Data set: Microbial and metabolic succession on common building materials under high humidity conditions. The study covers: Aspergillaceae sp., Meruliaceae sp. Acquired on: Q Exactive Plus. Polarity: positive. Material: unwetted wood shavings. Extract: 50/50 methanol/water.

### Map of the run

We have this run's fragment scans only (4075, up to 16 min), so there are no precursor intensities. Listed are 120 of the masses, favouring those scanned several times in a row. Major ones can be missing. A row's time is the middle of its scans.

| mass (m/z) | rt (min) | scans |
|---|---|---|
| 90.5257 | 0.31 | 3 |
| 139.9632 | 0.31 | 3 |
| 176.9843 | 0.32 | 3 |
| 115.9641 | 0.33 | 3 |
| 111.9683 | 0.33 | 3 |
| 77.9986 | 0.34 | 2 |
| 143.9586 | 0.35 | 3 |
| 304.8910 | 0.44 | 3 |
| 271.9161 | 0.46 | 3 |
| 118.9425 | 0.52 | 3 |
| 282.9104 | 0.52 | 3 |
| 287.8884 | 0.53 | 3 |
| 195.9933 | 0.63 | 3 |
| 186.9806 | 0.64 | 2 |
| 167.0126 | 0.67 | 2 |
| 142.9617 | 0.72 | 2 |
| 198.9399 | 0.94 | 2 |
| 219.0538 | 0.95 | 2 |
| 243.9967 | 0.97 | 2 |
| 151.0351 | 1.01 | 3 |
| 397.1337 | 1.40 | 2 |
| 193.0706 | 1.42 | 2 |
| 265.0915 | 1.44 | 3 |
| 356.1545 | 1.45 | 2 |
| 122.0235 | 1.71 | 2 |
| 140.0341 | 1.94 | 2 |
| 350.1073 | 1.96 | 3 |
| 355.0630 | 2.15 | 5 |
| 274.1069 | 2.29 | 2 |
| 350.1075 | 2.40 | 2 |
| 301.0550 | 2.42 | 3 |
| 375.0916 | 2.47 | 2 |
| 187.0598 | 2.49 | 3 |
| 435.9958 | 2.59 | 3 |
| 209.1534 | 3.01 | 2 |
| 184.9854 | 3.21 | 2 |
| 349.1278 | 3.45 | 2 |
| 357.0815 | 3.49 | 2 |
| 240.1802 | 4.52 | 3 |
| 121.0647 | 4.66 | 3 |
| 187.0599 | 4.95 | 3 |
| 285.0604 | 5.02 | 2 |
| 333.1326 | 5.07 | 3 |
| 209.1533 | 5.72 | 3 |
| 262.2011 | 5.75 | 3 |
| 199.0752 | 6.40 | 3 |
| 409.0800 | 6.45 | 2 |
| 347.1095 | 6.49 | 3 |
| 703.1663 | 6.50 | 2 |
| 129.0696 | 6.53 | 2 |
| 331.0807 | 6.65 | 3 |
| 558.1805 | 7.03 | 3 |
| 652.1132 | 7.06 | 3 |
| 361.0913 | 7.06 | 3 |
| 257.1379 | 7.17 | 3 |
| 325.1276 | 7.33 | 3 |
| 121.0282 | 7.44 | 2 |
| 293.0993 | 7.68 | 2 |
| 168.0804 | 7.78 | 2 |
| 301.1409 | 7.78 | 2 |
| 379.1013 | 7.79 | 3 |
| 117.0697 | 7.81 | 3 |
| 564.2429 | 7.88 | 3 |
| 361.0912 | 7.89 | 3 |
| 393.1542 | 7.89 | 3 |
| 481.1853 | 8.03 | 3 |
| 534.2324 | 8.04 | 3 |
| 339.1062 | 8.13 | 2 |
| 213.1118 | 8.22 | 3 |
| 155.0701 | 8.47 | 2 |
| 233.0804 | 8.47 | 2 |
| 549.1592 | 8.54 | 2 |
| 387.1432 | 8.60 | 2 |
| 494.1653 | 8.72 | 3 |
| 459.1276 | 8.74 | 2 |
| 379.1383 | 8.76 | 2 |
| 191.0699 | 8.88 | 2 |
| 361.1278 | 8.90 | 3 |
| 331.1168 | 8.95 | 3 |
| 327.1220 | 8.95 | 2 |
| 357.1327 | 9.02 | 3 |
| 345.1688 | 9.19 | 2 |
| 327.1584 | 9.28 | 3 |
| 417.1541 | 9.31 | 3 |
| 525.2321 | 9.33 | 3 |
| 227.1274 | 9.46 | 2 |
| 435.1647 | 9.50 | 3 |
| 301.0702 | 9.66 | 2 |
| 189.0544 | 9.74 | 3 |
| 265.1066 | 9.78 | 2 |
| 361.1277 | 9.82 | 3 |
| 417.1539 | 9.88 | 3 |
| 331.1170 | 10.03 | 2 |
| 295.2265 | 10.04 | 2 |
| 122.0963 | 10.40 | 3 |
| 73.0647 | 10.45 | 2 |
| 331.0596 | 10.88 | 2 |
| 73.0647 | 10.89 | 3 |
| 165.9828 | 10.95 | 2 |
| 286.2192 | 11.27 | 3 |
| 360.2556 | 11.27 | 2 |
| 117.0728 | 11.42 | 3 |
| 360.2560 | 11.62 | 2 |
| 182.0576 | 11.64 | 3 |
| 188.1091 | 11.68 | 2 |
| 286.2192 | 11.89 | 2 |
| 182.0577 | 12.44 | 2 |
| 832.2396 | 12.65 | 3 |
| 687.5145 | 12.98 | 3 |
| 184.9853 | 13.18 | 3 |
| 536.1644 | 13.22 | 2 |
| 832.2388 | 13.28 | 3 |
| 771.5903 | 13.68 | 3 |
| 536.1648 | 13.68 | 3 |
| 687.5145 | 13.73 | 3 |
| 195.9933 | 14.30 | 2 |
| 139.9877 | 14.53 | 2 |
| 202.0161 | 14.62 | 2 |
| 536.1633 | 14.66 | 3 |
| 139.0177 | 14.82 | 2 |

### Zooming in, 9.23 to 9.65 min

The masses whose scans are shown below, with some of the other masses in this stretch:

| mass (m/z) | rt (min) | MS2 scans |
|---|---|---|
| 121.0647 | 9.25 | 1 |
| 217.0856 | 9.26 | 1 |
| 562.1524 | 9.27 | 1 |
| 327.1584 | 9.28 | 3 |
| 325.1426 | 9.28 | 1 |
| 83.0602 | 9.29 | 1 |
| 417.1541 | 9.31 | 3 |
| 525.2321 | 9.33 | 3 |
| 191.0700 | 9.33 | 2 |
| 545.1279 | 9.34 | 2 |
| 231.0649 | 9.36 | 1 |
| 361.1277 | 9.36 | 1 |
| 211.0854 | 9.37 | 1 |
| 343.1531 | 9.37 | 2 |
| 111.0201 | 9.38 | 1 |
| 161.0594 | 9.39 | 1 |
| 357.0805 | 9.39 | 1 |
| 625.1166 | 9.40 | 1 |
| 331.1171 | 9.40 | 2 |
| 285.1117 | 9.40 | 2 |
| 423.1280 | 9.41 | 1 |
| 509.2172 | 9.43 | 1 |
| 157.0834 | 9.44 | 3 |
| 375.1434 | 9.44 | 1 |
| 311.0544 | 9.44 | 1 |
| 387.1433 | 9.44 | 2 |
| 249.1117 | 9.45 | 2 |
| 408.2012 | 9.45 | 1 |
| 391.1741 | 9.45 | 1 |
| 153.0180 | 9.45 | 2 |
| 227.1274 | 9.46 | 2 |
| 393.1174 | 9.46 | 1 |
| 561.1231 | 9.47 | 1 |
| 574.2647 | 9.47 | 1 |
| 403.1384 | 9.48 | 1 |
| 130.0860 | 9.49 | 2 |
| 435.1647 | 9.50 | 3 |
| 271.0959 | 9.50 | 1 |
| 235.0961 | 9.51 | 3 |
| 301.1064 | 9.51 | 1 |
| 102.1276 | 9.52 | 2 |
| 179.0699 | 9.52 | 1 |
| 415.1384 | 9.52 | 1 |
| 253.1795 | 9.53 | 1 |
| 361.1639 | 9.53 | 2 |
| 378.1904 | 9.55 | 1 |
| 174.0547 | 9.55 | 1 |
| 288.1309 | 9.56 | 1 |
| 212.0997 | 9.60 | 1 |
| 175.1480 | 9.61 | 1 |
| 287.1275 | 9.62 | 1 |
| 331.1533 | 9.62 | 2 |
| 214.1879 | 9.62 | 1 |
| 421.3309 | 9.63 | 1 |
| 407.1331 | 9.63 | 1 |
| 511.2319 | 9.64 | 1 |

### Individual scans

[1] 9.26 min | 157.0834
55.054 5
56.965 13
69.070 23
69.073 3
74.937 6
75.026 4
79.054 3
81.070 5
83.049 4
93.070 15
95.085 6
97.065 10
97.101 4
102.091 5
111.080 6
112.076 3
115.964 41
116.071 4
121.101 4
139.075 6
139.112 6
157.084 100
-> Composition C6H14NaO3+; not identified further. This ion alone may not settle the call.

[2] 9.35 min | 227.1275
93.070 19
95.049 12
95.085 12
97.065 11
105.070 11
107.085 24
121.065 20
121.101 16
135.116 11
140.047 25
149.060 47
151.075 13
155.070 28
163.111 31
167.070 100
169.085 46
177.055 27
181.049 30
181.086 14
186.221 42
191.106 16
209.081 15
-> Likely formula C12H18O4 ([M+H]+, ion C12H19O4+).
Fragment ions: 93.070 C7H9+; 95.049 C6H7O+; 95.085 C7H11+; 97.065 C6H9O+; 105.070 C8H9+; 107.085 C8H11+; 121.065 C8H9O+; 121.101 C9H13+; 135.116 C10H15+ loss of C2H4O4; 140.047 C7H8O3+•; 149.060 C9H9O2+; 151.075 C9H11O2+ loss of C3H8O2; 155.070 C8H11O3+ loss of C4H8O; 163.111 C11H15O+ loss of CH2O2 + H2O; 167.070 C9H11O3+ loss of C3H8O; 169.085 C9H13O3+ loss of C3H6O; 181.086 C10H13O3+ loss of C2H6O; 191.106 C12H15O2+ loss of 2 H2O

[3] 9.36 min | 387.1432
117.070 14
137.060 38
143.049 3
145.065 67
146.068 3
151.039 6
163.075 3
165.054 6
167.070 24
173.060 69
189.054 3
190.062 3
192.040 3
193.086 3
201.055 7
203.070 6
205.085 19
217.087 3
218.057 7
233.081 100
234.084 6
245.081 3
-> Composition C21H23O7+; not identified further.
Fragment ions: 117.070 C9H9+; 137.060 C8H9O2+; 145.065 C10H9O+; 151.039 C8H7O3+; 165.054 C9H9O3+; 167.070 C9H11O3+; 173.060 C11H9O2+; 201.055 C12H9O3+; 203.070 C12H11O3+; 205.085 C12H13O3+; 233.081 C13H13O4+

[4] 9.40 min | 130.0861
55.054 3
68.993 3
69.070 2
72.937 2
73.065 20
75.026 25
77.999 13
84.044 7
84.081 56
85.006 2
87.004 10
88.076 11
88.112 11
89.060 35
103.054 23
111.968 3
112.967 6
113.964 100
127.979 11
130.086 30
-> Composition C6H12NO2+; not identified further.

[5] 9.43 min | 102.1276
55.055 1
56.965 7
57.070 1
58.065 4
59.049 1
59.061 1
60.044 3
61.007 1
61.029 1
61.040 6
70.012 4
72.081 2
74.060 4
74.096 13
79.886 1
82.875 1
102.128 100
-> Tentatively Triethylamine, CCN(CC)CC (C6H15N, [M+H]+).

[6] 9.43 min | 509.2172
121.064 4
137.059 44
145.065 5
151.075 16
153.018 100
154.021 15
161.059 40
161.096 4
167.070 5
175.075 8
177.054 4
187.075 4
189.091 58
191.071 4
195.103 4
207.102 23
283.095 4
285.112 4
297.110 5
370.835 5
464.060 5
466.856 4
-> Best ion formula, uncertain: C29H33O8+. A better scan would help confirm this.
Fragment ions: 121.064 C8H9O+; 137.059 C8H9O2+; 145.065 C10H9O+; 151.075 C9H11O2+; 153.018 C7H5O4+; 161.059 C10H9O2+; 167.070 C9H11O3+; 175.075 C11H11O2+; 187.075 C12H11O2+; 189.091 C12H13O2+; 191.071 C11H11O3+; 207.102 C12H15O3+

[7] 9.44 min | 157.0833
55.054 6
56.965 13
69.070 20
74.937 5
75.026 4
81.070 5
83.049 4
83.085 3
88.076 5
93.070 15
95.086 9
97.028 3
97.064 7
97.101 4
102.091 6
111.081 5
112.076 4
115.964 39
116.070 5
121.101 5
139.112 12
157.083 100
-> Composition C6H14NaO3+; not identified further. This ion alone may not settle the call.

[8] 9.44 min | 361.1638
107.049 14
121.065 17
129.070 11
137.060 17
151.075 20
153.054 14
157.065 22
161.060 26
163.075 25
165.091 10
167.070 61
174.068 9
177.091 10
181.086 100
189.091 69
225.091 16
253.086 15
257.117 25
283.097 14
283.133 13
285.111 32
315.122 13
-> Composition C20H25O6+; not identified further.
Fragment ions: 107.049 C7H7O+; 121.065 C8H9O+; 129.070 C10H9+; 137.060 C8H9O2+; 151.075 C9H11O2+; 153.054 C8H9O3+; 157.065 C11H9O+; 161.060 C10H9O2+; 163.075 C10H11O2+; 165.091 C10H13O2+; 167.070 C9H11O3+; 177.091 C11H13O2+; 181.086 C10H13O3+; 189.091 C12H13O2+; 225.091 C15H13O2+; 257.117 C16H17O3+; 283.097 C17H15O4+; 283.133 C18H19O3+ loss of C2H6O3; 285.111 C17H17O4+ loss of C3H8O2; 315.122 C18H19O5+ loss of C2H6O

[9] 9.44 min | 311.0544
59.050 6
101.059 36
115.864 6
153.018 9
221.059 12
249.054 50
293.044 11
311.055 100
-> Composition C17H11O6+; not identified further.
Fragment ions: 153.018 C7H5O4+; 221.059 C15H9O2+ loss of C2H2O4; 249.054 C16H9O3+ loss of CH2O3; 293.044 C17H9O5+ loss of H2O; 311.055 C17H11O6+ (precursor)

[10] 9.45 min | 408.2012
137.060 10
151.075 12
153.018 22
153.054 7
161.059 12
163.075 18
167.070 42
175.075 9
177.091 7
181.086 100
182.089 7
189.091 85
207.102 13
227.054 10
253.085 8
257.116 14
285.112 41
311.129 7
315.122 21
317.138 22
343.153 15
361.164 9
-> Likely formula C21H26O7 ([M+NH4]+, ion C21H30NO7+).
Fragment ions: 137.060 C8H9O2+; 151.075 C9H11O2+; 153.018 C7H5O4+; 153.054 C8H9O3+; 161.059 C10H9O2+; 163.075 C10H11O2+; 167.070 C9H11O3+; 175.075 C11H11O2+; 177.091 C11H13O2+; 181.086 C10H13O3+; 189.091 C12H13O2+; 207.102 C12H15O3+; 227.054 C10H11O6+; 257.116 C16H17O3+; 315.122 C18H19O5+; 317.138 C18H21O5+ loss of C3H9NO2; 343.153 C20H23O5+; 361.164 C20H25O6+ loss of CH5NO

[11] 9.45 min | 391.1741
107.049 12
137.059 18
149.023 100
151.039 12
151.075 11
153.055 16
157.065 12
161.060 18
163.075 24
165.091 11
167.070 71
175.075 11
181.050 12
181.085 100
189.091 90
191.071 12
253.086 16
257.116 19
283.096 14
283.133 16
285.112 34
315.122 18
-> Elutes with scan 10, and together they fit one molecule, C21H26O7, as [M+NH4]+ there and [M+H]+ here. The ion is then C21H27O7+.
Fragment ions: 107.049 C7H7O+; 137.059 C8H9O2+; 149.023 C8H5O3+; 151.039 C8H7O3+; 151.075 C9H11O2+; 153.055 C8H9O3+; 157.065 C11H9O+; 161.060 C10H9O2+; 163.075 C10H11O2+; 165.091 C10H13O2+; 167.070 C9H11O3+; 175.075 C11H11O2+; 181.050 C9H9O4+; 181.085 C10H13O3+; 189.091 C12H13O2+; 191.071 C11H11O3+; 257.116 C16H17O3+; 283.133 C18H19O3+; 285.112 C17H17O4+; 315.122 C18H19O5+ loss of C3H8O2

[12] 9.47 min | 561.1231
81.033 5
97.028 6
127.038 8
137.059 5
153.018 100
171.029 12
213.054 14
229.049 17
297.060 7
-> Likely O=C(OCC1OC(Oc2cc(O)cc(O)c2C(=O)c2ccc(O)cc2)C(O)C(O)C1O)c1cc(O)c(O)c(O)c1 or a close isomer (C26H24O14, [M+H]+). Likely class: Organooxygen compounds.
Fragment ions: 81.033 C5H5O+; 97.028 C5H5O2+; 127.038 C6H7O3+; 137.059 C8H9O2+; 153.018 C7H5O4+; 171.029 C7H7O5+; 213.054 C13H9O3+; 229.049 C13H9O4+; 297.060 C13H13O8+

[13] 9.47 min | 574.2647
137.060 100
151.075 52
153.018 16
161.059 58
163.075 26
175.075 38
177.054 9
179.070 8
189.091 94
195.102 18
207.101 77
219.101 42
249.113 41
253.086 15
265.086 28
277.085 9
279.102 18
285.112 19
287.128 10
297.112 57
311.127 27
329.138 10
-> Likely formula C30H36O10 ([M+NH4]+, ion C30H40NO10+).
Fragment ions: 137.060 C8H9O2+; 151.075 C9H11O2+; 153.018 C7H5O4+; 161.059 C10H9O2+; 163.075 C10H11O2+; 175.075 C11H11O2+; 177.054 C10H9O3+; 179.070 C10H11O3+; 189.091 C12H13O2+; 195.102 C11H15O3+; 207.101 C12H15O3+; 219.101 C13H15O3+; 249.113 C14H17O4+; 253.086 C16H13O3+; 265.086 C17H13O3+; 277.085 C18H13O3+; 279.102 C18H15O3+; 285.112 C17H17O4+; 287.128 C17H19O4+; 297.112 C18H17O4+; 311.127 C19H19O4+; 329.138 C19H21O5+
Chance of each structure for C30H36O10 [M+NH4]+: COc1cc(C(O)C(CO)Oc2ccc(C3Oc4c(OC)cc(CCCO)cc4C3CO)cc2OC)ccc1O, p=0.19; not listed, p=0.81

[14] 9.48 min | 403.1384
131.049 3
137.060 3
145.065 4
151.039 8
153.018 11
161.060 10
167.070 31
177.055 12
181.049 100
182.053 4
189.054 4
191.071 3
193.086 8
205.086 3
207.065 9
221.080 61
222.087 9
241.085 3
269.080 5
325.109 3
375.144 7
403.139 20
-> Composition C21H23O8+; not identified further.
Fragment ions: 151.039 C8H7O3+; 153.018 C7H5O4+; 161.060 C10H9O2+; 167.070 C9H11O3+; 177.055 C10H9O3+; 181.049 C9H9O4+; 189.054 C11H9O3+; 193.086 C11H13O3+; 207.065 C11H11O4+; 221.080 C12H13O4+; 269.080 C16H13O4+; 375.144 C20H23O7+ loss of CO; 403.139 C21H23O8+ (precursor)

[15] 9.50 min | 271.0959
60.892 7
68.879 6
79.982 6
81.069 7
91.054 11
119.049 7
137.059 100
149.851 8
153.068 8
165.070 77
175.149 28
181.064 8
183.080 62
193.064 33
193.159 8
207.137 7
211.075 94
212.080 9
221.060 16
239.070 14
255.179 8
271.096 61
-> Tentatively COc1cc(C=Cc2ccc(O)c(C=O)c2)ccc1O or a related isomer (C16H14O4, [M+H]+). Likely class: Stilbenes.
Fragment ions: 81.069 C6H9+; 91.054 C7H7+; 119.049 C8H7O+; 137.059 C8H9O2+; 165.070 C13H9+; 181.064 C13H9O+ loss of C3H6O3; 183.080 C13H11O+ loss of C3H4O3; 193.064 C14H9O+ loss of C2H6O3; 211.075 C14H11O2+ loss of C2H4O2; 221.060 C15H9O2+; 239.070 C15H11O3+ loss of CH4O; 271.096 C16H15O4+ (precursor)
Chance of each structure for C16H14O4 [M+H]+: COc1cc(C=Cc2ccc(O)c(C=O)c2)ccc1O, p=0.17; COc1cc(C=Cc2ccc(O)cc2)cc(C=O)c1O (in silico), p=0.03; not listed, p=0.80

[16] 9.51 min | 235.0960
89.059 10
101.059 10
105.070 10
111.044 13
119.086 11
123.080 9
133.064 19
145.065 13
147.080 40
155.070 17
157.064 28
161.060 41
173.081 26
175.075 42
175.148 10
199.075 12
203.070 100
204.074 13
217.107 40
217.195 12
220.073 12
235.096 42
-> Likely formula C13H14O4 ([M+H]+, ion C13H15O4+).
Fragment ions: 89.059 C4H9O2+; 101.059 C5H9O2+; 105.070 C8H9+; 111.044 C6H7O2+; 119.086 C9H11+; 123.080 C8H11O+; 133.064 C9H9O+; 145.065 C10H9O+ loss of C3H6O3; 147.080 C10H11O+ loss of C3H4O3; 155.070 C8H11O3+ loss of C5H4O; 157.064 C11H9O+ loss of C2H6O3; 161.060 C10H9O2+ loss of C3H6O2; 175.075 C11H11O2+ loss of C2H4O2; 199.075 C13H11O2+ loss of 2 H2O; 203.070 C12H11O3+ loss of CH4O; 220.073 C12H12O4+•; 235.096 C13H15O4+ (precursor)

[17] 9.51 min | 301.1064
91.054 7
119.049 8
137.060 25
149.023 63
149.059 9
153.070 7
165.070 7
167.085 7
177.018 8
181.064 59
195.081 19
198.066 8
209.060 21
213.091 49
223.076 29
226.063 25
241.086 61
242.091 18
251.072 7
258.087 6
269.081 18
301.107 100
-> Likely formula C17H16O5 ([M+H]+, ion C17H17O5+).
Fragment ions: 91.054 C7H7+; 119.049 C8H7O+; 137.060 C8H9O2+; 149.023 C8H5O3+; 149.059 C9H9O2+; 153.070 C12H9+; 165.070 C13H9+; 167.085 C13H11+; 177.018 C9H5O4+; 181.064 C13H9O+; 195.081 C14H11O+; 198.066 C13H10O2+•; 209.060 C14H9O2+ loss of C3H8O3; 213.091 C14H13O2+ loss of C3H4O3; 223.076 C15H11O2+ loss of C2H6O3; 226.063 C14H10O3+•; 241.086 C15H13O3+ loss of C2H4O2; 269.081 C16H13O4+ loss of CH4O; 301.107 C17H17O5+ (precursor)
Chance of each structure for C17H16O5 [M+H]+: COc1cc(C=Cc2cc(C=O)c(O)c(OC)c2)ccc1O, p=0.10; not listed, p=0.90

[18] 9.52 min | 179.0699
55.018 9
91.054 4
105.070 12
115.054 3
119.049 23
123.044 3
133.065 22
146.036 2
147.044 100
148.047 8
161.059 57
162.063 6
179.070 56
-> [M+H]+ of Coniferyl aldehyde (C10H10O3); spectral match. COc1cc(C=CC=O)ccc1O. (Benzenoids / Phenols).
Fragment ions: 55.018 C3H3O+; 91.054 C7H7+ benzyl/tropylium; 105.070 C8H9+ loss of C2H2O3; 115.054 C9H7+ loss of CH2O2 + H2O; 119.049 C8H7O+ loss of C2H4O2; 123.044 C7H7O2+ (*c1ccc(O)c(OC)c1); 133.065 C9H9O+ loss of CH2O2; 147.044 C9H7O2+ coumaroyl acylium; 161.059 C10H9O2+ loss of H2O; 179.070 C10H11O3+ (precursor)

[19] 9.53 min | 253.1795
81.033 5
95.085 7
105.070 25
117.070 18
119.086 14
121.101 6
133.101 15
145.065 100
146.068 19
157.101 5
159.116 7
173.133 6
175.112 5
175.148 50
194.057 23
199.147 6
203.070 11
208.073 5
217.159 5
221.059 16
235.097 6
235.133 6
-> Composition C15H25O3+; not identified further. Some main peaks are unassigned, so the spectrum may be mixed.

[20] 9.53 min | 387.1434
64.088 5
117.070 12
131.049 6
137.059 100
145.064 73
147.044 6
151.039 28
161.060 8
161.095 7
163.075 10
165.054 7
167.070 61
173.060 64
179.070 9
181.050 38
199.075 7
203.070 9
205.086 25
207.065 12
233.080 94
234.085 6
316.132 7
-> Composition C21H23O7+; not identified further.
Fragment ions: 117.070 C9H9+; 131.049 C9H7O+; 137.059 C8H9O2+; 145.064 C10H9O+; 147.044 C9H7O2+; 151.039 C8H7O3+; 161.060 C10H9O2+; 161.095 C11H13O+; 163.075 C10H11O2+; 165.054 C9H9O3+; 167.070 C9H11O3+; 173.060 C11H9O2+; 179.070 C10H11O3+; 181.050 C9H9O4+; 199.075 C13H11O2+; 203.070 C12H11O3+; 205.086 C12H13O3+; 207.065 C11H11O4+; 233.080 C13H13O4+

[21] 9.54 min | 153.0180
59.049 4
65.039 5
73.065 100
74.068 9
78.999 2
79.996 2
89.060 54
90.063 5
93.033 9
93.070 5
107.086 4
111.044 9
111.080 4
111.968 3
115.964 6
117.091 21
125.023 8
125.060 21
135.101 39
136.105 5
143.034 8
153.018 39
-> Best ion formula, uncertain: C7H5O4+. May be an in-source fragment. Some main peaks are unassigned, so the spectrum may be mixed.

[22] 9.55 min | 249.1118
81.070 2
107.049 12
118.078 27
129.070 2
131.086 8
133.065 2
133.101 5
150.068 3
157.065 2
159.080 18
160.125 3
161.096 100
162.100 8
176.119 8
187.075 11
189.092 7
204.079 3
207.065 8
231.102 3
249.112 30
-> Composition C14H17O4+; not identified further.
Fragment ions: 107.049 C7H7O+; 118.078 C9H10+•; 131.086 C10H11+; 133.101 C10H13+; 159.080 C11H11O+ loss of C3H6O3; 161.096 C11H13O+ loss of C3H4O3; 187.075 C12H11O2+ loss of C2H6O2; 189.092 C12H13O2+ loss of C2H4O2; 207.065 C11H11O4+ loss of C3H6; 249.112 C14H17O4+ (precursor)

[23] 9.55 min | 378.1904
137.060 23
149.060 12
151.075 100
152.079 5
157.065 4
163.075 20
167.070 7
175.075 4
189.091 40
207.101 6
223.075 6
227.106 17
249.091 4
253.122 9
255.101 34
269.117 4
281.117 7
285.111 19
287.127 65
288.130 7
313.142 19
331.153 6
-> Tentatively Dihydrodehydrodiconiferyl alcohol, COc1cc(C2Oc3c(OC)cc(CCCO)cc3C2CO)ccc1O or a related isomer (C20H24O6, [M+NH4]+).
Fragment ions: 137.060 C8H9O2+; 149.060 C9H9O2+; 151.075 C9H11O2+; 163.075 C10H11O2+; 167.070 C9H11O3+; 189.091 C12H13O2+; 207.101 C12H15O3+; 227.106 C15H15O2+; 253.122 C17H17O2+; 281.117 C18H17O3+; 285.111 C17H17O4+; 287.127 C17H19O4+ loss of C3H9NO2; 313.142 C19H21O4+; 331.153 C19H23O5+ loss of CH5NO
Chance of each structure for C20H24O6 [M+NH4]+: Dihydrodehydrodiconiferyl alcohol, COc1cc(C2Oc3c(OC)cc(CCCO)cc3C2CO)ccc1O, p=0.36; COc1cc(C2Oc3c(OC)cc(C(O)C(C)O)cc3C2C)ccc1O, p=0.06; not listed, p=0.58

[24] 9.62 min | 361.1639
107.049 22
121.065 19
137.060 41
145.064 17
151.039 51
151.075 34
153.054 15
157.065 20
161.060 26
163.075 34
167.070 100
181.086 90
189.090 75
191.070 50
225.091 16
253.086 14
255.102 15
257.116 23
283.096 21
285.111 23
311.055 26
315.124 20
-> Elutes with scan 23, and together they fit one molecule, C20H24O6, as [M+NH4]+ there and [M+H]+ here. So this ion is probably C20H25O6+.
Fragment ions: 107.049 C7H7O+; 121.065 C8H9O+; 137.060 C8H9O2+; 145.064 C10H9O+; 151.039 C8H7O3+; 151.075 C9H11O2+; 153.054 C8H9O3+; 157.065 C11H9O+; 161.060 C10H9O2+; 163.075 C10H11O2+; 167.070 C9H11O3+; 181.086 C10H13O3+; 189.090 C12H13O2+; 191.070 C11H11O3+; 225.091 C15H13O2+; 255.102 C16H15O3+; 257.116 C16H17O3+; 283.096 C17H15O4+; 285.111 C17H17O4+ loss of C3H8O2

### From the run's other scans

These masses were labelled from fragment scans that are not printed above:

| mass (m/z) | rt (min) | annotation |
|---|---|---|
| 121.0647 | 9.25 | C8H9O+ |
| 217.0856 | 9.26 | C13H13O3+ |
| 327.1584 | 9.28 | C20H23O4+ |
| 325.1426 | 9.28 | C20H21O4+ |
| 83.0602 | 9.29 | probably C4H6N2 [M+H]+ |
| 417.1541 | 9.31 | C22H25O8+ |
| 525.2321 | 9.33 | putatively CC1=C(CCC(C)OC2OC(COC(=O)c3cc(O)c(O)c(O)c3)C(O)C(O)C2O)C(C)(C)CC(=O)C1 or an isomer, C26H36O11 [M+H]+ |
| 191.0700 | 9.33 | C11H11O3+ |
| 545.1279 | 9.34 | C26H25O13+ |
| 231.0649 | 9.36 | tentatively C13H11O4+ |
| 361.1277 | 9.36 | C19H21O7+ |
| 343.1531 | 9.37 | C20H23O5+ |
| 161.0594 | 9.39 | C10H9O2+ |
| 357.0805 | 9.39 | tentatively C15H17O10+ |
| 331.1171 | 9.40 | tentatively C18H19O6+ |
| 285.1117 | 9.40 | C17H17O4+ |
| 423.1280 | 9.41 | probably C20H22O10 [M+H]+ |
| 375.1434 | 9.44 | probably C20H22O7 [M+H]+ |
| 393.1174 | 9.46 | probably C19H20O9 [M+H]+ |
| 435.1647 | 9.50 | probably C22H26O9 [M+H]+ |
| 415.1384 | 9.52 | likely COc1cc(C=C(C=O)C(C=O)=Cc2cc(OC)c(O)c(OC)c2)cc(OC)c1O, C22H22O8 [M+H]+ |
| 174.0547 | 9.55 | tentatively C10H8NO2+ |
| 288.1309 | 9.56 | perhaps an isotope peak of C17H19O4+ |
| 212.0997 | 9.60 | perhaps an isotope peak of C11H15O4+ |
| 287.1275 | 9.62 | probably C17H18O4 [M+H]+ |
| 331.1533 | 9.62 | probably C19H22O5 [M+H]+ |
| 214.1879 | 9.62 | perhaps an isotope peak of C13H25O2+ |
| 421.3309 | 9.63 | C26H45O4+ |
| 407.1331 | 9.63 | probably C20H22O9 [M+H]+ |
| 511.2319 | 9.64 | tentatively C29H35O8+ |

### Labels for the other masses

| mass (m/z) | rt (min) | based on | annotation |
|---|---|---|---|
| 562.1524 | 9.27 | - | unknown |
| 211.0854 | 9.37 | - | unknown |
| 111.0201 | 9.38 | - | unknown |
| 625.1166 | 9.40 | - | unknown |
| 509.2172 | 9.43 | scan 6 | tentatively C29H33O8+ |
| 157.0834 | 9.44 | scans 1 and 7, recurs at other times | probably C6H14NaO3+ (perhaps background, or a peak's tail) |
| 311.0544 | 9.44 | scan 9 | C17H11O6+ |
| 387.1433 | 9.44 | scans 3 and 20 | C21H23O7+ |
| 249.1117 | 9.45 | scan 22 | C14H17O4+ |
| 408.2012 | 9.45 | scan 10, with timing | probably [M+NH4]+ of the molecule that gives 391.1741 (C21H26O7) |
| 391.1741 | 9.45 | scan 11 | probably C21H26O7 [M+H]+ |
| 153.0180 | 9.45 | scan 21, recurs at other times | tentatively C7H5O4+ (the spectrum may be mixed) (perhaps background, or a peak's tail) |
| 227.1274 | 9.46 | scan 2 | probably C12H18O4 [M+H]+ |
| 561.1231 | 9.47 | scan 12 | likely O=C(OCC1OC(Oc2cc(O)cc(O)c2C(=O)c2ccc(O)cc2)C(O)C(O)C1O)c1cc(O)c(O)c(O)c1 or an isomer, C26H24O14 [M+H]+ |
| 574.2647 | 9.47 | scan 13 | probably C30H36O10 [M+NH4]+ |
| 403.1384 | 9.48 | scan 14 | C21H23O8+ |
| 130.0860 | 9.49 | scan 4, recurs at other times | probably C6H12NO2+ (perhaps background, or a peak's tail) |
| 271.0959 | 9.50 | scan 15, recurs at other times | tentatively COc1cc(C=Cc2ccc(O)c(C=O)c2)ccc1O or an isomer, C16H14O4 [M+H]+ (perhaps background, or a peak's tail) |
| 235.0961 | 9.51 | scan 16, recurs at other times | probably C13H14O4 [M+H]+ (perhaps background, or a peak's tail) |
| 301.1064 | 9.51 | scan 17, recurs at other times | probably C17H16O5 [M+H]+ (perhaps background, or a peak's tail) |
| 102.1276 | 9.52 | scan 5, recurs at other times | tentatively Triethylamine, C6H15N [M+H]+, usually a lab contaminant (perhaps background, or a peak's tail) |
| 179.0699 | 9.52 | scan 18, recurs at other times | putatively Coniferyl aldehyde, C10H10O3 [M+H]+ (perhaps background, or a peak's tail) |
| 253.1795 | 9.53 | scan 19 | probably C15H25O3+ (the spectrum may be mixed) |
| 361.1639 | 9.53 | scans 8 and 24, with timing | probably [M+H]+ of the molecule that gives 378.1904 (tentatively Dihydrodehydrodiconiferyl alcohol or an isomer) |
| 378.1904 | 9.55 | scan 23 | tentatively Dihydrodehydrodiconiferyl alcohol or an isomer, C20H24O6 [M+NH4]+ |
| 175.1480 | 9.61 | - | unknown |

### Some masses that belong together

- At 9.45 min, 2 masses probably come from one molecule, C21H26O7: 391.1741 [M+H]+ and 408.2012 [M+NH4]+.
- At 9.55 min, 2 masses probably come from one molecule, tentatively Dihydrodehydrodiconiferyl alcohol or an isomer (C20H24O6): 378.1904 [M+NH4]+ and 361.1639 [M+H]+.